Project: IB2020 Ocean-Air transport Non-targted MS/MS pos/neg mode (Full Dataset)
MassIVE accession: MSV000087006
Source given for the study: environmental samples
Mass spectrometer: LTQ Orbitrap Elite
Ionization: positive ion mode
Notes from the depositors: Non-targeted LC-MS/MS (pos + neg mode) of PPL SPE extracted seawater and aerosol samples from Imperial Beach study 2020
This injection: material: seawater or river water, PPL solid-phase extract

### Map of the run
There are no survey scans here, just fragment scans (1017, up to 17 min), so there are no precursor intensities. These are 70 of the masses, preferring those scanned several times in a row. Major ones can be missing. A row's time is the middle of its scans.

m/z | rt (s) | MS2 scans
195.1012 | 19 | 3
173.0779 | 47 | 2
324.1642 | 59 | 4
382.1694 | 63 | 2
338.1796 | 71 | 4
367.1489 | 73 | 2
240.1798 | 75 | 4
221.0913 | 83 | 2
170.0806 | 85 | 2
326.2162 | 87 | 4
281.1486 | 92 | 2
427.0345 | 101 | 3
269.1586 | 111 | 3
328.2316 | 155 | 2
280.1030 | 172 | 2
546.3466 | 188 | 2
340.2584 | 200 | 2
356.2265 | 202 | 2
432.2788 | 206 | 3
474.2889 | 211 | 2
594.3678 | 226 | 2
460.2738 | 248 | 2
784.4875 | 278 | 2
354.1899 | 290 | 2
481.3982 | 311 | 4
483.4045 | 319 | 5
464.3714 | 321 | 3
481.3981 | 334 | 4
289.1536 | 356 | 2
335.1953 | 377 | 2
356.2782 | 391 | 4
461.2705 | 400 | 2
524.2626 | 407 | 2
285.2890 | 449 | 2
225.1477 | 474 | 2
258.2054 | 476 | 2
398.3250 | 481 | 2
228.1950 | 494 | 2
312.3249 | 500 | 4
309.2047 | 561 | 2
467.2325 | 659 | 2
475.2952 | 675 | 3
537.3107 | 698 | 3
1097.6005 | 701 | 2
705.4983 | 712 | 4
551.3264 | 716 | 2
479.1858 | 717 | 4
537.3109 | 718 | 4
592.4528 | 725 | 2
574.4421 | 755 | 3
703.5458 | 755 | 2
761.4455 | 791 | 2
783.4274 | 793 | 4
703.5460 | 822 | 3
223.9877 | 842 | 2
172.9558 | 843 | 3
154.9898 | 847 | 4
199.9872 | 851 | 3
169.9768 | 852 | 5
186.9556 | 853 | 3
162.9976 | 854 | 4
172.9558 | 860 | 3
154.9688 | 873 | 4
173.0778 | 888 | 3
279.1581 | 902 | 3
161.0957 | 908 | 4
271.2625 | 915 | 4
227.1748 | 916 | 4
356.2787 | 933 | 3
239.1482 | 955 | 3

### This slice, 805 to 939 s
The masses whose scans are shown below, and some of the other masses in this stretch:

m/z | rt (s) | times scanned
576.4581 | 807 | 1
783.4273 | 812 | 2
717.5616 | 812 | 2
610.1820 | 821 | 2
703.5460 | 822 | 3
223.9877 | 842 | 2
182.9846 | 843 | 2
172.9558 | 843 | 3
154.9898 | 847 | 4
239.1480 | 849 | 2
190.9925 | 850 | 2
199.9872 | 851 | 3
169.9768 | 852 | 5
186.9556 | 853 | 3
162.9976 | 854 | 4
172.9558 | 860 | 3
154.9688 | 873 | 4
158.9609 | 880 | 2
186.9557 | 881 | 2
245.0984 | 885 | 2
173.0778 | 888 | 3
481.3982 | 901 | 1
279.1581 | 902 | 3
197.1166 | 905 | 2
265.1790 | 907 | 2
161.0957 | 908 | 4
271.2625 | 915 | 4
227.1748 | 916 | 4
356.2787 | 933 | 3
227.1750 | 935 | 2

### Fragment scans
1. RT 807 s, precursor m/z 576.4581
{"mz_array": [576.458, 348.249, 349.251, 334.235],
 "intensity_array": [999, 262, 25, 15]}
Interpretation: Likely formula C33H63NO5 ([M+Na]+, ion C33H63NNaO5+). (p = 0.99). Class: Carboxylic acids and derivatives.
Candidates for C33H63NO5 [M+Na]+, with the chance of each:
- CC(C)CCCCCCCCCCCC(CC(=O)NCC(=O)O)OC(=O)CCCCCCCCCCC(C)C 0.19
- 2-(9-tetradecanoyloxyheptadecanoylamino)acetic acid, CCCCCCCCCCCCCC(=O)OC(CCCCCCCC)CCCCCCCC(=O)NCC(=O)O 0.09
- CCCCCCCCCCCCCC(=O)OC(CCCCCCCCCCCC(C)C)CC(=O)NCC(=O)O 0.04
- not listed 0.68
Fragment ions:
- 348.249 = C19H35NNaO3+
- 576.458 = precursor

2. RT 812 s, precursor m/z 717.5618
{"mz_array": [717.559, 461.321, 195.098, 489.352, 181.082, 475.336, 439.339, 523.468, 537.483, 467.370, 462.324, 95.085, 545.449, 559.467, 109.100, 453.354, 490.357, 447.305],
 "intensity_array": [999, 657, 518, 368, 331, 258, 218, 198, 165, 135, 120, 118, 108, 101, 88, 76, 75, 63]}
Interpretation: Fragments with one fitting formula: 109.100 C8H13+, 95.085 C7H11+. No formula scored well. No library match.

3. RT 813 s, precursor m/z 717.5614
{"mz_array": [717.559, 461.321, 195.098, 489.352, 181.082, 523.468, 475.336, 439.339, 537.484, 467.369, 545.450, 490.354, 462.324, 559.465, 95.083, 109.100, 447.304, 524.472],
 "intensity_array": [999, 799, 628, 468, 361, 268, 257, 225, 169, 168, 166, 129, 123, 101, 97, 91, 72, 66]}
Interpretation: Fragments with one fitting formula: 109.100 C8H13+. No formula scored well. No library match.

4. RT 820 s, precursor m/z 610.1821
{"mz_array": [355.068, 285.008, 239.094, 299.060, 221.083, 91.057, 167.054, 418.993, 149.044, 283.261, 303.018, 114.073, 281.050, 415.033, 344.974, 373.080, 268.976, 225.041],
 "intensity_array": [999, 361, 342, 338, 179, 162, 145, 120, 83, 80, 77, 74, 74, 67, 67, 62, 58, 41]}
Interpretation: Reads as siloxane background ion. (p = 0.95)

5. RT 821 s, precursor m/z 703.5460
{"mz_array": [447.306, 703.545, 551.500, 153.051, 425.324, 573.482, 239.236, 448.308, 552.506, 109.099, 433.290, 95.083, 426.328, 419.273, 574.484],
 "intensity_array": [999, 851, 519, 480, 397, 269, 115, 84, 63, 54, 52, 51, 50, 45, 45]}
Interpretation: Best ion formula, uncertain: C41H76NaO7+.
Fragment ions:
- 153.051 = C6H10NaO3+
- 239.236 = C16H31O+
- 419.273 = C23H40NaO5+
- 425.324 = C25H45O5+
- 433.290 = C24H42NaO5+
- 447.306 = C25H44NaO5+
- 551.500 = C35H67O4+
- 573.482 = C35H66NaO4+
- 703.545 = precursor

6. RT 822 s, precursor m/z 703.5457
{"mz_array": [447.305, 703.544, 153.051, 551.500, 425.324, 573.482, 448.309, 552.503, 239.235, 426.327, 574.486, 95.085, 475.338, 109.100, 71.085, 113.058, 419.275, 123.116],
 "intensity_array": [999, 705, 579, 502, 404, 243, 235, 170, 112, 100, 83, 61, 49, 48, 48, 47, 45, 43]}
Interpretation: Best ion formula, uncertain: C41H76NaO7+.
Fragment ions:
- 71.085 = C5H11+
- 95.085 = C7H11+
- 109.100 = C8H13+
- 113.058 = C6H9O2+
- 123.116 = C9H15+
- 153.051 = C6H10NaO3+
- 239.235 = C16H31O+
- 419.275 = C23H40NaO5+
- 425.324 = C25H45O5+
- 447.305 = C25H44NaO5+
- 475.338 = C27H48NaO5+
- 551.500 = C35H67O4+
- 573.482 = C35H66NaO4+
- 703.544 = precursor

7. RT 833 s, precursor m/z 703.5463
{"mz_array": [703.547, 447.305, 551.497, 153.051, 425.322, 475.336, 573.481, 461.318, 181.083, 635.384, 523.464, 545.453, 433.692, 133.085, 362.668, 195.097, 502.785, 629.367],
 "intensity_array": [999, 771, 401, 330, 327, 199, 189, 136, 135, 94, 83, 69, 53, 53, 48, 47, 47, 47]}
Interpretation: Best ion formula, uncertain: C41H76NaO7+.
Fragment ions:
- 153.051 = C6H10NaO3+
- 181.083 = C8H14NaO3+
- 195.097 = C9H16NaO3+
- 425.322 = C23H46NaO5+
- 447.305 = C25H44NaO5+
- 475.336 = C27H48NaO5+
- 545.453 = C35H61O4+
- 551.497 = C33H68NaO4+
- 573.481 = C35H66NaO4+
- 703.547 = precursor

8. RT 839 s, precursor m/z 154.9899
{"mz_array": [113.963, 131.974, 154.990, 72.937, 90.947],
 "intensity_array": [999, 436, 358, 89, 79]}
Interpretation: Reads as inorganic or metal-containing ion. (p = 0.80)

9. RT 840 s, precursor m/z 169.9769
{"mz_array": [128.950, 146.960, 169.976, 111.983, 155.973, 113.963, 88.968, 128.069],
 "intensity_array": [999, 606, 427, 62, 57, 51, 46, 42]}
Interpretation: Reads as inorganic or metal-containing ion. (p = 0.80)

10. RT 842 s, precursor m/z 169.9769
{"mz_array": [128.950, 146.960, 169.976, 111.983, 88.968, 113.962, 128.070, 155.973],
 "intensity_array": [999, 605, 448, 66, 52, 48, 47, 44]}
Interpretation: Reads as inorganic or metal-containing ion. (p = 0.80)

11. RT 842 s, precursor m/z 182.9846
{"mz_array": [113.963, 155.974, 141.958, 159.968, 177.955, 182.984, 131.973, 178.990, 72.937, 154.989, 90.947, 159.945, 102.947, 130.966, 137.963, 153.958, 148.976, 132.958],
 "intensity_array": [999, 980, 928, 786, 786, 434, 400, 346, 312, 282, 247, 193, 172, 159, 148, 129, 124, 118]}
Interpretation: Reads as inorganic or metal-containing ion. (p = 0.80)

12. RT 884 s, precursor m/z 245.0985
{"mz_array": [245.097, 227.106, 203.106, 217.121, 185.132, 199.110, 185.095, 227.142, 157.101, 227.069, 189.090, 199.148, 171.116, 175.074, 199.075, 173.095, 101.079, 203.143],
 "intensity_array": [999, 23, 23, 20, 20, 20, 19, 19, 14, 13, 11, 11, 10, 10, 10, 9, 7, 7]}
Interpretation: Fragments with one fitting formula: 173.095 C12H13O+, 157.101 C12H13+. No formula scored well. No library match.

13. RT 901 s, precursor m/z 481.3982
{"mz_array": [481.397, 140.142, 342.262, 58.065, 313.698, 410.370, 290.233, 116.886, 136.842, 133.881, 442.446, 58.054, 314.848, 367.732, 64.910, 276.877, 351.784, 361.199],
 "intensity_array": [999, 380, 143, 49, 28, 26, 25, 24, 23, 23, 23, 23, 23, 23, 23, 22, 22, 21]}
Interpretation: Fragments with one fitting formula: 140.142 C9H18N+, 58.065 C3H8N+. Ranked ion formulas (unconfirmed): C28H53N2O4+, score 0.41. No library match.

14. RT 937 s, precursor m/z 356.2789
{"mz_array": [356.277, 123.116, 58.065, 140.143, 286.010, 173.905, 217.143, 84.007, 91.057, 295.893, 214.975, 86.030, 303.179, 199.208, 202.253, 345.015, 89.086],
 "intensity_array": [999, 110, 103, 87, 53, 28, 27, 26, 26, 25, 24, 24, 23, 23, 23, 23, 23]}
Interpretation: Best ion formula, uncertain: C20H38NO4+. (p = 0.53).
Candidates for C20H37NO4 [M+H]+, with the chance of each:
- COC(=O)CCCCCCCCC(=O)OC1CC(C)(C)NC(C)(C)C1 (in silico) 0.14
- not listed 0.86
Fragment ions:
- 58.065 = C3H8N+
- 84.007 = C3H2NO2+
- 123.116 = C9H15+
- 140.143 = C9H18N+
- 356.277 = precursor

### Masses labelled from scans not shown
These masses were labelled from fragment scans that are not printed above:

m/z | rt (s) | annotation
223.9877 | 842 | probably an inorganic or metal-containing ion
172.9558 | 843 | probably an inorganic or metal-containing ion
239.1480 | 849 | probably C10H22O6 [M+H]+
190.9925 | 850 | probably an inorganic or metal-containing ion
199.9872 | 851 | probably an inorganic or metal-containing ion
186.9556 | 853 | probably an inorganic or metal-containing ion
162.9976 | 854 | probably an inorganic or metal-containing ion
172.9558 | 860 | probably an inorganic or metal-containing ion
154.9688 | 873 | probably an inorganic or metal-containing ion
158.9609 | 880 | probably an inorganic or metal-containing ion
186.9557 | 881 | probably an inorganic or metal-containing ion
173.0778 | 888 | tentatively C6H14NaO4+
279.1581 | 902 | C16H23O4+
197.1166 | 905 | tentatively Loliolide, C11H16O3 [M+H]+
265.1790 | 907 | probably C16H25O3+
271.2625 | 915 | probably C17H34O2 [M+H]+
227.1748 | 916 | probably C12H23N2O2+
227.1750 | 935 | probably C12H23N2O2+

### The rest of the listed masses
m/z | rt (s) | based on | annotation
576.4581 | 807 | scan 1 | probably C33H63NO5 [M+Na]+
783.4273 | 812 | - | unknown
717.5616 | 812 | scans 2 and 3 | unknown
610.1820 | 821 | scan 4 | probably a siloxane background ion
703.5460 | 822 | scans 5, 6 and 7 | tentatively C41H76NaO7+
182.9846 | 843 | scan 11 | probably an inorganic or metal-containing ion
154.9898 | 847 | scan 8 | probably an inorganic or metal-containing ion
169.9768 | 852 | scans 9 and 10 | probably an inorganic or metal-containing ion
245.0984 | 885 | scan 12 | unknown
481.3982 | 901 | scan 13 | unknown
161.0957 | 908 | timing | probably [M+H-2H2O]+ of the molecule that gives 197.1166 (tentatively Loliolide)
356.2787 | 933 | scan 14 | tentatively C20H38NO4+

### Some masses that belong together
- At 905 s, 2 masses probably come from one molecule, tentatively Loliolide (C11H16O3): 197.1166 [M+H]+ and 161.0957 [M+H-2H2O]+.